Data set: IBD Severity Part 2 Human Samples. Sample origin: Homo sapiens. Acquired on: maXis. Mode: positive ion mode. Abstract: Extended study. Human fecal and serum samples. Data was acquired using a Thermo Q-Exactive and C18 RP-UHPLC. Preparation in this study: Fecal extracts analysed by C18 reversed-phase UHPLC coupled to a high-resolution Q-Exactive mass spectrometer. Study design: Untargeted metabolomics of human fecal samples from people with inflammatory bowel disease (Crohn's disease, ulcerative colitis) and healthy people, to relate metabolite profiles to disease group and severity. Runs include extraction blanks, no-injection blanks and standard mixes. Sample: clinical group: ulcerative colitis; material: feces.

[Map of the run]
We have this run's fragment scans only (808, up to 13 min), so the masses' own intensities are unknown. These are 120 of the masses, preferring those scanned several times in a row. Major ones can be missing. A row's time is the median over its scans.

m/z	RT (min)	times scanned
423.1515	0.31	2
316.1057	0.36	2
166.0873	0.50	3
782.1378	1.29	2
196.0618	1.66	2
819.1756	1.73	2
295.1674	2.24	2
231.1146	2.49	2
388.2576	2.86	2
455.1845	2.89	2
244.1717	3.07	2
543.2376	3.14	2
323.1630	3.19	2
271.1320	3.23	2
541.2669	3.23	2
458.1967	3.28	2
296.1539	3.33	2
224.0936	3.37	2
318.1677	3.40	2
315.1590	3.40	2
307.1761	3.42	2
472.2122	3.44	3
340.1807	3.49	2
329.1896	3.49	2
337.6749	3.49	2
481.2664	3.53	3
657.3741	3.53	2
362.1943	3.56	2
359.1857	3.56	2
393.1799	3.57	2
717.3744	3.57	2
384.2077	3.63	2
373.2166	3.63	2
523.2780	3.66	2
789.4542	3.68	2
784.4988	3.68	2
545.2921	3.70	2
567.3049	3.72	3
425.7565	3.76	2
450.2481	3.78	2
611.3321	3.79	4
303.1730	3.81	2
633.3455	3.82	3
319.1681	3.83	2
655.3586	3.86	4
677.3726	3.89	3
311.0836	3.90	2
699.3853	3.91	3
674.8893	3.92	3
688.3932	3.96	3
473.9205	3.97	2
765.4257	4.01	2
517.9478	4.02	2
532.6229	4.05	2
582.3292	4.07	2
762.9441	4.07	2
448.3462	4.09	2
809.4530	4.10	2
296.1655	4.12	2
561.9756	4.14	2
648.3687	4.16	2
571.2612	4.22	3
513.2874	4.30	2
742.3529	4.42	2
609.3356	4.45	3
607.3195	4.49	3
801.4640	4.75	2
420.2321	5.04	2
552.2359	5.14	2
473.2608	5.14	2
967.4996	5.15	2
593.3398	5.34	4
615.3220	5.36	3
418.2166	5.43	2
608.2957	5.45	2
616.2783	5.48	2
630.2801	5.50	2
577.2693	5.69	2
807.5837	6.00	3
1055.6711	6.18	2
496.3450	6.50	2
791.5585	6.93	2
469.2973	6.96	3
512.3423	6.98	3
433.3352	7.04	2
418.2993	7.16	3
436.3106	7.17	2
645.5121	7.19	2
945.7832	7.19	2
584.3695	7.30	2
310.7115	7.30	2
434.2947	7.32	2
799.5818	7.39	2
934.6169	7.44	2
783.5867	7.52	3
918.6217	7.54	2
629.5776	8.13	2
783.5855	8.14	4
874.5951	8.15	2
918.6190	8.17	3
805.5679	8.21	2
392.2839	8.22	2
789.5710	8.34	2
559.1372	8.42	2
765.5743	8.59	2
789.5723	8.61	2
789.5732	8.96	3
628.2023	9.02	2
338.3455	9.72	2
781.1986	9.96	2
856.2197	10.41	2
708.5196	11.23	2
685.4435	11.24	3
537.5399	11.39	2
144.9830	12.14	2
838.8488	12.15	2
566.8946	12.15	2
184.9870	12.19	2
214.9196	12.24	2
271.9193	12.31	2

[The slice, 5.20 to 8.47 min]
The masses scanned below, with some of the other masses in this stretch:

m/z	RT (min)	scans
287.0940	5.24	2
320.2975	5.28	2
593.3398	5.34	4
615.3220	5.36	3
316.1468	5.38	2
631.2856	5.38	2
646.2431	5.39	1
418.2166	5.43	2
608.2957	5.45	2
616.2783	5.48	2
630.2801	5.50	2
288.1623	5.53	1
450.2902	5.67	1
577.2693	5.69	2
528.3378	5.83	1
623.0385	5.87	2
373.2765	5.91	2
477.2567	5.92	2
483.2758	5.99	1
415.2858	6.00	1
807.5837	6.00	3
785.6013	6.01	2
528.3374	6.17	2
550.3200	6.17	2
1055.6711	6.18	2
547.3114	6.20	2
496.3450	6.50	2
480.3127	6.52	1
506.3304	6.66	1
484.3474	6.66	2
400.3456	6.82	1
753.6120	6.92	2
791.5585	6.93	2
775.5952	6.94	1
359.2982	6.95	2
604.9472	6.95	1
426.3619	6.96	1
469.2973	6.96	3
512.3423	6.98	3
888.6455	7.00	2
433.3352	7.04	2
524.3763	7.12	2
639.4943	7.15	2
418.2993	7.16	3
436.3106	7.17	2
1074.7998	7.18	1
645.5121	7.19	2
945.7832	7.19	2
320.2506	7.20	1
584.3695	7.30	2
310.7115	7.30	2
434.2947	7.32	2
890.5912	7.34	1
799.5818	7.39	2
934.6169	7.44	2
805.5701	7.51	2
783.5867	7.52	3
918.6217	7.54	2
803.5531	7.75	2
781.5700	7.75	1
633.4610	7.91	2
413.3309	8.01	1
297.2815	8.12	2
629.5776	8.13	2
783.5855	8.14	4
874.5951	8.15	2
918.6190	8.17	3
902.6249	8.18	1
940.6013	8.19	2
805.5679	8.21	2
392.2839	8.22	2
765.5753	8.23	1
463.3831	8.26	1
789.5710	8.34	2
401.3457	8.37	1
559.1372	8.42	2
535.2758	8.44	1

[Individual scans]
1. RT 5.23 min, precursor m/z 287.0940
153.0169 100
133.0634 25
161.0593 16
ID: [M+H]+ of isosakuranetin (C16H14O5); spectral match. c1cc(OC)ccc1C1CC(=O)c2c(O)cc(O)cc2O1. Compound class: Flavonoids.
Assigned peaks:
  161.0593: C10H9O2+
  153.0169: C7H5O4+
  133.0634: C9H9O+

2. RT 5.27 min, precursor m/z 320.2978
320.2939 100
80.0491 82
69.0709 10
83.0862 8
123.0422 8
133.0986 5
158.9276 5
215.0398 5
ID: Tentative composition C21H38NO+. A better scan would help confirm this. Confidence 0.70.
Assigned peaks:
  320.2939: C21H38NO+ precursor
  80.0491: C5H6N+

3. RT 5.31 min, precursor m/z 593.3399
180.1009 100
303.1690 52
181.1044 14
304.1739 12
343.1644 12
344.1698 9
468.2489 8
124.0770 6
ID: Tentatively Urobilinogen, CCC1=C(C)C(Cc2[nH]c(Cc3[nH]c(CC4NC(=O)C(C)=C4CC)c(C)c3CCC(=O)O)c(CCC(=O)O)c2C)NC1=O (C33H44N4O6, [M+H]+). Confidence 0.65. Likely class: Tetrapyrroles and derivatives.
Assigned peaks:
  468.2489: C31H34NO3+
  343.1644: C19H23N2O4+
  303.1690: C17H23N2O3+
  180.1009: C10H14NO2+
Ranked candidates for C33H44N4O6 [M+H]+:
  Urobilinogen, CCC1=C(C)C(Cc2[nH]c(Cc3[nH]c(CC4NC(=O)C(C)=C4CC)c(C)c3CCC(=O)O)c(CCC(=O)O)c2C)NC1=O 0.65
  CCC1=C(C)C(Cc2[nH]c(Cc3[nH]c(CC4NC(=O)C(CC)=C4C)c(C)c3CCC(=O)O)c(CCC(=O)O)c2C)NC1=O 0.06
  other 0.29

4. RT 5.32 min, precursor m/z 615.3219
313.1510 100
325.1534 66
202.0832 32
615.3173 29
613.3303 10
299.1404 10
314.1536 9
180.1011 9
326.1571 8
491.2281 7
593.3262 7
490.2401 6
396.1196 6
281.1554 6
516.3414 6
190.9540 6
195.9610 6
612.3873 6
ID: Elutes with scan 3, and the two masses fit one molecule, C33H44N4O6, as [M+H]+ there and [M+Na]+ here. Tentatively Urobilinogen, CCC1=C(C)C(Cc2[nH]c(Cc3[nH]c(CC4NC(=O)C(C)=C4CC)c(C)c3CCC(=O)O)c(CCC(=O)O)c2C)NC1=O (C33H44N4O6, [M+Na]+). Confidence 0.63. Likely class: Tetrapyrroles and derivatives.
Assigned peaks:
  615.3173: C33H44N4NaO6+ precursor
  396.1196: C23H19NNaO4+
  299.1404: C22H19O+
  281.1554: C11H22N4NaO3+
  202.0832: C10H13NNaO2+
  180.1011: C10H14NO2+
Ranked candidates for C33H44N4O6 [M+Na]+:
  Urobilinogen, CCC1=C(C)C(Cc2[nH]c(Cc3[nH]c(CC4NC(=O)C(C)=C4CC)c(C)c3CCC(=O)O)c(CCC(=O)O)c2C)NC1=O 0.63
  CCC1=C(C)C(Cc2[nH]c(Cc3[nH]c(CC4NC(=O)C(CC)=C4C)c(C)c3CCC(=O)O)c(CCC(=O)O)c2C)NC1=O 0.07
  other 0.30

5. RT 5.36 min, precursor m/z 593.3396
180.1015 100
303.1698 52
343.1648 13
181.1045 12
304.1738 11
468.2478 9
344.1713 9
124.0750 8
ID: Tentatively Urobilinogen, CCC1=C(C)C(Cc2[nH]c(Cc3[nH]c(CC4NC(=O)C(C)=C4CC)c(C)c3CCC(=O)O)c(CCC(=O)O)c2C)NC1=O (C33H44N4O6, [M+H]+). Confidence 0.69. Likely class: Tetrapyrroles and derivatives.
Assigned peaks:
  343.1648: C22H21N3O+•
  303.1698: C17H23N2O3+
  180.1015: C10H14NO2+
  124.0750: C7H10NO+
Ranked candidates for C33H44N4O6 [M+H]+:
  Urobilinogen, CCC1=C(C)C(Cc2[nH]c(Cc3[nH]c(CC4NC(=O)C(C)=C4CC)c(C)c3CCC(=O)O)c(CCC(=O)O)c2C)NC1=O 0.69
  CCC1=C(C)C(Cc2[nH]c(Cc3[nH]c(CC4NC(=O)C(CC)=C4C)c(C)c3CCC(=O)O)c(CCC(=O)O)c2C)NC1=O 0.06
  other 0.25

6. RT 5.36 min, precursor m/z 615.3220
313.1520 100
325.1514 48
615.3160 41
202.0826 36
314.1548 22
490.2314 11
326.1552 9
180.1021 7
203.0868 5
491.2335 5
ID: Elutes with scan 3, and together they fit one molecule, C33H44N4O6, as [M+H]+ there and [M+Na]+ here. Tentatively Urobilinogen, CCC1=C(C)C(Cc2[nH]c(Cc3[nH]c(CC4NC(=O)C(C)=C4CC)c(C)c3CCC(=O)O)c(CCC(=O)O)c2C)NC1=O (C33H44N4O6, [M+Na]+). Confidence 0.56. Likely class: Tetrapyrroles and derivatives.
Assigned peaks:
  615.3160: C33H44N4NaO6+ precursor
  313.1520: C18H21N2O3+
  202.0826: C10H13NNaO2+
Ranked candidates for C33H44N4O6 [M+Na]+:
  Urobilinogen, CCC1=C(C)C(Cc2[nH]c(Cc3[nH]c(CC4NC(=O)C(C)=C4CC)c(C)c3CCC(=O)O)c(CCC(=O)O)c2C)NC1=O 0.56
  CCC1=C(C)C(Cc2[nH]c(Cc3[nH]c(CC4NC(=O)C(CC)=C4C)c(C)c3CCC(=O)O)c(CCC(=O)O)c2C)NC1=O 0.16
  other 0.28

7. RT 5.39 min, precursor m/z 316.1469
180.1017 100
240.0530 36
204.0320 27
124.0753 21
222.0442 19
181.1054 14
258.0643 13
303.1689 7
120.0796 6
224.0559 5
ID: Probably not a sample metabolite as such: calcium adduct ion, CaC13H26NO5+. Confidence 0.51.

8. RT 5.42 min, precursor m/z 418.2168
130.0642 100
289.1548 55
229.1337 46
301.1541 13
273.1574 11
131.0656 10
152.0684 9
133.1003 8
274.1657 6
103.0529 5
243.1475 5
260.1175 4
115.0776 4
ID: Likely formula C25H27N3O3 ([M+H]+, ion C25H28N3O3+). Confidence 0.87.
Assigned peaks:
  301.1541: C17H21N2O3+
  289.1548: C19H19N3+•
  273.1574: C16H21N2O2+
  243.1475: C15H19N2O+
  133.1003: C10H13+
  130.0642: C9H8N+
  103.0529: C8H7+

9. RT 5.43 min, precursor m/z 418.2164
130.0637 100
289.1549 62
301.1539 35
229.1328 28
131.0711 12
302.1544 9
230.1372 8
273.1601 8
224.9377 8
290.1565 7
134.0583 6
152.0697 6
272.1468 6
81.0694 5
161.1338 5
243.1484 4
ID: Likely formula C25H27N3O3 ([M+H]+, ion C25H28N3O3+). Confidence 0.88.
Assigned peaks:
  301.1539: C17H21N2O3+
  289.1549: C19H19N3+•
  243.1484: C15H19N2O+
  229.1328: C14H17N2O+
  152.0697: C8H10NO2+
  134.0583: C8H8NO+
  130.0637: C9H8N+
  81.0694: C6H9+

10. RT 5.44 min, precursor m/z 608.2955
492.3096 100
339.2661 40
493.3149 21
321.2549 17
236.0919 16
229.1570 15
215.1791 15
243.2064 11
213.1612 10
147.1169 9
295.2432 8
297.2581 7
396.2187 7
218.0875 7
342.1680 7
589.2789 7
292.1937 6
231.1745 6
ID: Tentative composition C28H50NO9S2+. Confidence 0.60.
Assigned peaks:
  321.2549: C24H33+
  297.2581: C19H37S+
  295.2432: C19H35S+
  229.1570: C16H21O+
  215.1791: C16H23+

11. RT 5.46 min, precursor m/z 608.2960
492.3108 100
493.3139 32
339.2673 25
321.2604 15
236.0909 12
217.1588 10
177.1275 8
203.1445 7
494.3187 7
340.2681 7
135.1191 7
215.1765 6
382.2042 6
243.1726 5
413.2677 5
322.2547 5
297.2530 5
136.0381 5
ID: Likely formula C31H45NO9S ([M+H]+, ion C31H46NO9S+). Confidence 0.90.
Assigned peaks:
  492.3108: C28H46NO4S+
  382.2042: C16H32NO9+
  339.2673: C24H35O+
  322.2547: C20H36NS+
  243.1726: C17H23O+
  236.0909: C12H14NO4+
  203.1445: C11H23OS+
  136.0381: C7H6NO2+
Ranked candidates for C31H45NO9S [M+H]+:
  CC(CCC(=O)Nc1ccc(O)c(C(=O)O)c1)C1CCC2C3CCC4CC(OS(=O)(=O)O)CCC4(C)C3CC(O)C12C (in silico) 0.21
  other 0.79

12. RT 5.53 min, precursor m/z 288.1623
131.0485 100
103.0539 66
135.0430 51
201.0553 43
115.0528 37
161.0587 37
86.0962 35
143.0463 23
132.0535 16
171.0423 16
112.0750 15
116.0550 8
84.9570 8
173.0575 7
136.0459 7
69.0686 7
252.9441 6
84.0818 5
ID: Likely formula C17H21NO3 ([M+H]+, ion C17H22NO3+). Confidence 0.96. Likely class: Benzodioxoles.
Assigned peaks:
  171.0423: C11H7O2+
  161.0587: C10H9O2+
  135.0430: C8H7O2+
  131.0485: C9H7O+
  115.0528: C9H7+
  112.0750: C6H10NO+
  103.0539: C8H7+
  86.0962: C5H12N+
  69.0686: C5H9+
Ranked candidates for C17H21NO3 [M+H]+:
  5-(1,3-benzodioxol-5-yl)-1-piperidin-1-ylpent-4-en-1-one, O=C(CCC=Cc1ccc2c(c1)OCO2)N1CCCCC1 (in silico) 0.15
  other 0.85

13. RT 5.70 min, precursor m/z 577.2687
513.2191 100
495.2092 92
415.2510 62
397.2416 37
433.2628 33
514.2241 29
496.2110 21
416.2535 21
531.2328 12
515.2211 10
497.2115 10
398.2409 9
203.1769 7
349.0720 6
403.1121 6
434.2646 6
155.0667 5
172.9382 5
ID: Tentative composition C33H36FN2O6+. What was isolated is the M+2 isotope of that ion.

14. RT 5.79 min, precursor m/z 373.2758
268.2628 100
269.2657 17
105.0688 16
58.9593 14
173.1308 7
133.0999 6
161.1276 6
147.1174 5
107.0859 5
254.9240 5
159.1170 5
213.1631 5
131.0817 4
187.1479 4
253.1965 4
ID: Tentative composition C24H37O3+. A better scan would help confirm this. Some main peaks are unassigned, so the spectrum may be mixed.

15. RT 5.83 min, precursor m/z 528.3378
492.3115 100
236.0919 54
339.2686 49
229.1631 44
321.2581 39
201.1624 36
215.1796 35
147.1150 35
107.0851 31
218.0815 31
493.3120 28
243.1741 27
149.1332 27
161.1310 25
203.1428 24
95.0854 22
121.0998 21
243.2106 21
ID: Tentative composition C31H46NO6+. A better scan would help confirm this.

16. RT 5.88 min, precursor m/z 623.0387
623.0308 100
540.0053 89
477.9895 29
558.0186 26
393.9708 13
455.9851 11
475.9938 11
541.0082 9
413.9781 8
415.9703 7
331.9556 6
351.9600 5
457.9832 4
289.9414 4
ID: Reads as inorganic or metal-containing ion. A better scan would help confirm this. Confidence 0.78.

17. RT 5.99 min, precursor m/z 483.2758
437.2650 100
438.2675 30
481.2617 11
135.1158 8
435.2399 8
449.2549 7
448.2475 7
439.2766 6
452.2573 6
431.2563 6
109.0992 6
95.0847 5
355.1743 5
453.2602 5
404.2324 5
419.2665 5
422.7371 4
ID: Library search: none. No confident formula. Low-mass fragments fit 135.1158 C10H15+, 95.0847 C7H11+.

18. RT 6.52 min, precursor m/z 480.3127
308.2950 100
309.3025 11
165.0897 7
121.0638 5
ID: Composition C23H47NO7P+; not identified further.

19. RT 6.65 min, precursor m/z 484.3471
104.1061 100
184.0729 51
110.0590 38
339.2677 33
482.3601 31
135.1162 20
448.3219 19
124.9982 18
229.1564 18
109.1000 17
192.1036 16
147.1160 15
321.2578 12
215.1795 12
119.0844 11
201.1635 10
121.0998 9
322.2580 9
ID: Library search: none. No confident formula. Low-mass fragments fit 147.1160 C11H15+, 135.1162 C10H15+, 121.0998 C9H13+, 119.0844 C9H11+, 109.1000 C8H13+, 104.1061 C5H14NO+.

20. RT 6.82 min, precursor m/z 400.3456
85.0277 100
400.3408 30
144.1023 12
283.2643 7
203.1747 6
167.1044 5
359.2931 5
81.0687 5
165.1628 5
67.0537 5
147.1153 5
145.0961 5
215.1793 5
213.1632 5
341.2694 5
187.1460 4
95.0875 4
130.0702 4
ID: Composition C23H46NO4+; not identified further. Confidence 1.00. Likely class: Fatty Acyls.
Assigned peaks:
  400.3408: C23H46NO4+ precursor
  213.1632: C16H21+
  187.1460: C14H19+
  165.1628: C12H21+
  147.1153: C11H15+
  85.0277: C4H5O2+
  81.0687: C6H9+
  67.0537: C5H7+

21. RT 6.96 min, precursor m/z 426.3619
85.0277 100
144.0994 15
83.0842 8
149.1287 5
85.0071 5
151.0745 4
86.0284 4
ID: Composition C25H48NO4+; not identified further. Confidence 1.00. Likely class: Fatty Acyls.
Assigned peaks:
  151.0745: C9H11O2+
  85.0277: C4H5O2+
  83.0842: C6H11+

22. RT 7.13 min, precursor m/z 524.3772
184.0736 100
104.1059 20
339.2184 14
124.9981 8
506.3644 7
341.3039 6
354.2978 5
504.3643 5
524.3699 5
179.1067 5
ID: Composition C26H55NO7P+; not identified further. Confidence 1.00. Likely class: Glycerophospholipids.
Assigned peaks:
  524.3699: C26H55NO7P+ precursor
  354.2978: C21H40NO3+
  341.3039: C21H41O3+
  124.9981: C2H6O4P+
  104.1059: C5H14NO+

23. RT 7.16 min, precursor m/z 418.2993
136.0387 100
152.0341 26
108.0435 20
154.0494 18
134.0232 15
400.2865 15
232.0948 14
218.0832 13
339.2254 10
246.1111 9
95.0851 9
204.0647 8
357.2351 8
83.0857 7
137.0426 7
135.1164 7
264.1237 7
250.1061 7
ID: Composition C25H40NO4+; not identified further. Confidence 1.00. Likely class: Benzene and substituted derivatives.
Assigned peaks:
  250.1061: C13H16NO4+
  246.1111: C14H16NO3+
  232.0948: C13H14NO3+
  204.0647: C11H10NO3+
  154.0494: C7H8NO3+
  152.0341: C7H6NO3+
  136.0387: C7H6NO2+
  135.1164: C10H15+
  134.0232: C7H4NO2+
  108.0435: C6H6NO+
  95.0851: C7H11+
  83.0857: C6H11+

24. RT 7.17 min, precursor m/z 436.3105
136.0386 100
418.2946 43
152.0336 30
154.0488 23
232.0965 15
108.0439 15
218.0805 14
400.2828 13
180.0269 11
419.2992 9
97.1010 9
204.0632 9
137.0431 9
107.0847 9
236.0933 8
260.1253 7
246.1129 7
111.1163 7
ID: Likely formula C25H41NO5 ([M+H]+, ion C25H42NO5+). Confidence 0.98. Likely class: Benzene and substituted derivatives.
Assigned peaks:
  400.2828: C25H38NO3+ (2 H2O lost)
  218.0805: C12H12NO3+
  204.0632: C11H10NO3+
  154.0488: C7H8NO3+
  152.0336: C7H6NO3+
  136.0386: C7H6NO2+
  111.1163: C8H15+
  108.0439: C6H6NO+
  107.0847: C8H11+
  97.1010: C7H13+
Ranked candidates for C25H41NO5 [M+H]+:
  CCCCCCC(O)CCCCCCCCCCC(=O)Nc1ccc(O)c(C(=O)O)c1 (in silico) 0.21
  other 0.79

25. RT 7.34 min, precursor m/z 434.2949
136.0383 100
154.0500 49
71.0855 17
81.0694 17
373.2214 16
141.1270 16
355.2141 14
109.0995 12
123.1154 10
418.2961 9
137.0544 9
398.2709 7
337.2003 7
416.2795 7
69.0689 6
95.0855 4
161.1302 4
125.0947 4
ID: Composition C25H40NO5+; not identified further. Confidence 0.98.
Assigned peaks:
  373.2214: C22H31NO4+•
  337.2003: C19H29O5+ (C6H11N lost)
  141.1270: C9H17O+
  136.0383: C7H6NO2+
  125.0947: C8H13O+
  123.1154: C9H15+
  109.0995: C8H13+
  95.0855: C7H11+
  81.0694: C6H9+
  71.0855: C5H11+
  69.0689: C5H9+

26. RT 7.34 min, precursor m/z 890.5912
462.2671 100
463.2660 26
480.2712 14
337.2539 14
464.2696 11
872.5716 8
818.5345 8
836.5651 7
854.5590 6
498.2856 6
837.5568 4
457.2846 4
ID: Likely formula C50H83NO10S ([M+H]+, ion C50H84NO10S+). Confidence 0.75.
Assigned peaks:
  818.5345: C50H76NO6S+
  498.2856: C26H44NO6S+
  463.2660: C26H39O7+
  462.2671: C22H40NO9+
  457.2846: C35H37+
  337.2539: C21H37OS+

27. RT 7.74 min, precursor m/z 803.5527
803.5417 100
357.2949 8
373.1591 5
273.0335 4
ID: Tentative composition C48H76NaO8+. A better scan would help confirm this.

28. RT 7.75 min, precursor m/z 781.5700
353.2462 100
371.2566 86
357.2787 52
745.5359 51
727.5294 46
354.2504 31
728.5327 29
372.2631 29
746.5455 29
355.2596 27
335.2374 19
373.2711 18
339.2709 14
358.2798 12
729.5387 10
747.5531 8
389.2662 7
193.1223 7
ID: Likely formula C48H76O8 ([M+H]+, ion C48H77O8+). Confidence 0.75. Likely class: Steroids and steroid derivatives.
Assigned peaks:
  746.5455: C48H74O6+•
  745.5359: C48H73O6+ (2 H2O lost)
  728.5327: C48H72O5+•
  389.2662: C24H37O4+
  373.2711: C24H37O3+
  372.2631: C24H36O3+•
  371.2566: C24H35O3+
  355.2596: C24H35O2+
  353.2462: C24H33O2+
Ranked candidates for C48H76O8 [M+H]+:
  CC(CCC(=O)O)C1CCC2C3C(O)CC4CC(OC(=O)CCC(C)C5CCC6C7C(=O)CC8CC(O)CCC8(C)C7CC(O)C56C)CCC4(C)C3CCC12C (in silico) 0.14
  other 0.86

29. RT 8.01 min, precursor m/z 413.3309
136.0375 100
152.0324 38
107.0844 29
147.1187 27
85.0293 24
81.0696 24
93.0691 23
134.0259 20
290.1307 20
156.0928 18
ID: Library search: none. No confident formula. Low-mass fragments fit 107.0844 C8H11+, 93.0691 C7H9+, 81.0696 C6H9+.

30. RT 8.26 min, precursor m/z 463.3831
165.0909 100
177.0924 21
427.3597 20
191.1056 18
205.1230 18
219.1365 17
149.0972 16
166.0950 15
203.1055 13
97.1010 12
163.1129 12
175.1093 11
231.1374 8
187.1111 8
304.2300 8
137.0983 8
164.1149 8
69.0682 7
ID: Composition C29H51O4+; not identified further. A better scan would help confirm this.

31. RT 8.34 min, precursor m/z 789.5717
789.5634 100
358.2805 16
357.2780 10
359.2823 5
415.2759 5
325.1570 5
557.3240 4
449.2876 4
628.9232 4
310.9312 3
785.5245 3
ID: [M+Na]+ of C48H78O7; a weak lead is CC(CCC(=O)OC1CCC2(C)C(CCC3C2CC(O)C2(C)C(C(C)CCC(=O)O)CCC32)C1)C1CCC2C3CCC4CC(O)CCC4(C)C3CC(O)C12C or something close to it. Confidence 0.51. Likely class: Steroids and steroid derivatives. This ion alone may not settle the call.
Assigned peaks:
  789.5634: C48H78NaO7+ precursor
  449.2876: C26H41O6+
  357.2780: C24H37O2+
  325.1570: C24H21O+

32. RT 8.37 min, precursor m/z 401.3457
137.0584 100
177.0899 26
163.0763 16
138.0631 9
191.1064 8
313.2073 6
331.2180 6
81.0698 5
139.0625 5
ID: Composition C27H45O2+; not identified further. Confidence 0.99. Likely class: Prenol lipids.
Assigned peaks:
  191.1064: C12H15O2+
  177.0899: C11H13O2+
  137.0584: C8H9O2+
  81.0698: C6H9+

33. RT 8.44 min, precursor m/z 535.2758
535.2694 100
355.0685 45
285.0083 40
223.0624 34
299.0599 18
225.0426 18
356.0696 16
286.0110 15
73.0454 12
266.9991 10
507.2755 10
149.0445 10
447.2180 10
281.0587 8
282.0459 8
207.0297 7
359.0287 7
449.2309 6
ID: Reads as siloxane background ion. A better scan would help confirm this. Confidence 0.93.

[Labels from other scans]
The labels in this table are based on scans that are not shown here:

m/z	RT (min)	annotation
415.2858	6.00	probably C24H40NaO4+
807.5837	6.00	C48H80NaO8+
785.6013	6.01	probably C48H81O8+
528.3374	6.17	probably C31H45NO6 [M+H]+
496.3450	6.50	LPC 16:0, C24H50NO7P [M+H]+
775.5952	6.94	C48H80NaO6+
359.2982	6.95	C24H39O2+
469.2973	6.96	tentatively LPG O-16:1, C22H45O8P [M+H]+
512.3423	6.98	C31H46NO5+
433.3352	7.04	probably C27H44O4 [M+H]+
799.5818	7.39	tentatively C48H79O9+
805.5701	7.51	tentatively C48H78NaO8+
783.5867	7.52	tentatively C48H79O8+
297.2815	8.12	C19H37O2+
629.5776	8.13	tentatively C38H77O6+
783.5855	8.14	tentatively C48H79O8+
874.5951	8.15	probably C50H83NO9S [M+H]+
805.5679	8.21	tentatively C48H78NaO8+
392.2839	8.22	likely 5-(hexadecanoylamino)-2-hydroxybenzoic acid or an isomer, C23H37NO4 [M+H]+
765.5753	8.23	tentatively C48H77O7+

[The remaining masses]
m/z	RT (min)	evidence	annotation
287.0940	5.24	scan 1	putatively isosakuranetin, C16H14O5 [M+H]+
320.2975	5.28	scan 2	tentatively C21H38NO+
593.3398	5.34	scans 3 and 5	tentatively Urobilinogen, C33H44N4O6 [M+H]+
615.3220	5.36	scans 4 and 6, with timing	probably [M+Na]+ of the molecule that gives 593.3398 (tentatively Urobilinogen)
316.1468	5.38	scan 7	probably a calcium adduct ion
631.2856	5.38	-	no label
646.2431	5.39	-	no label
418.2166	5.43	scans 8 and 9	probably C25H27N3O3 [M+H]+
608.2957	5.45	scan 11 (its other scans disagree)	probably C31H45NO9S [M+H]+
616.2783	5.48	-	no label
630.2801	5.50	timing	probably [M+Na]+ of the molecule that gives 608.2957 (C31H45NO9S)
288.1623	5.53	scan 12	probably C17H21NO3 [M+H]+
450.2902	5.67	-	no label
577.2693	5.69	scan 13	perhaps an isotope peak of C33H36FN2O6+
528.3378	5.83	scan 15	tentatively C31H46NO6+
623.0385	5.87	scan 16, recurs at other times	probably an inorganic or metal-containing ion (perhaps background, or a peak's tail)
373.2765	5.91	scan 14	tentatively C24H37O3+ (the spectrum may be mixed)
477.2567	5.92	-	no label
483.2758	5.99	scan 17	no label
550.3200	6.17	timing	probably [M+Na]+ of the molecule that gives 528.3374 (C31H45NO6)
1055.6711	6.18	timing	probably [2M+H]+ of the molecule that gives 528.3374 (C31H45NO6)
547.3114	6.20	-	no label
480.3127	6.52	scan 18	probably C23H47NO7P+
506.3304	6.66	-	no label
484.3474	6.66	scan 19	no label
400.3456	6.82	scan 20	C23H46NO4+
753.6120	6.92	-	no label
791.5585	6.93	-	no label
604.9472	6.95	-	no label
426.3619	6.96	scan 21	C25H48NO4+
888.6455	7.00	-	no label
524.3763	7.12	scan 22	C26H55NO7P+
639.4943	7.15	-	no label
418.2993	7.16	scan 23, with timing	probably [M+H-H2O]+ of the molecule that gives 436.3106 (C25H41NO5)
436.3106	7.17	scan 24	probably C25H41NO5 [M+H]+
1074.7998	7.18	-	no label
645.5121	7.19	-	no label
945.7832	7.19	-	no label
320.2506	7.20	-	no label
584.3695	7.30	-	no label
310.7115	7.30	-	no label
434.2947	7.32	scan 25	C25H40NO5+
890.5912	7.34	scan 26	probably C50H83NO10S [M+H]+
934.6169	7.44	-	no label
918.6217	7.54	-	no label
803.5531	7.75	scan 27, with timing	probably [M+Na]+ of the molecule that gives 781.5700 (C48H76O8)
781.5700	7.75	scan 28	probably C48H76O8 [M+H]+
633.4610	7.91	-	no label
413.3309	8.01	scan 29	no label
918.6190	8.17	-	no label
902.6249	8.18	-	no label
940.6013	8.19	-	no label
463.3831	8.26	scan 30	probably C29H51O4+
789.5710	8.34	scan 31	tentatively CC(CCC(=O)OC1CCC2(C)C(CCC3C2CC(O)C2(C)C(C(C)CCC(=O)O)CCC32)C1)C1CCC2C3CCC4CC(O)CCC4(C)C3CC(O)C12C or an isomer, C48H78O7 [M+Na]+
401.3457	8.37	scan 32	C27H45O2+
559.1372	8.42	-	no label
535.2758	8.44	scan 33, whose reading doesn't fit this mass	no label

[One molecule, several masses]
- At 5.34 min, 2 masses probably come from one molecule, tentatively Urobilinogen (C33H44N4O6): 593.3398 [M+H]+ and 615.3220 [M+Na]+.
- At 5.45 min, 2 masses probably come from one molecule, C31H45NO9S: 608.2957 [M+H]+ and 630.2801 [M+Na]+.
- At 6.17 min, 3 masses probably come from one molecule, C31H45NO6: 528.3374 [M+H]+, 550.3200 [M+Na]+ and 1055.6711 [2M+H]+.
- At 7.17 min, 2 masses probably come from one molecule, C25H41NO5: 436.3106 [M+H]+ and 418.2993 [M+H-H2O]+.
- At 7.75 min, 2 masses probably come from one molecule, C48H76O8: 781.5700 [M+H]+ and 803.5531 [M+Na]+.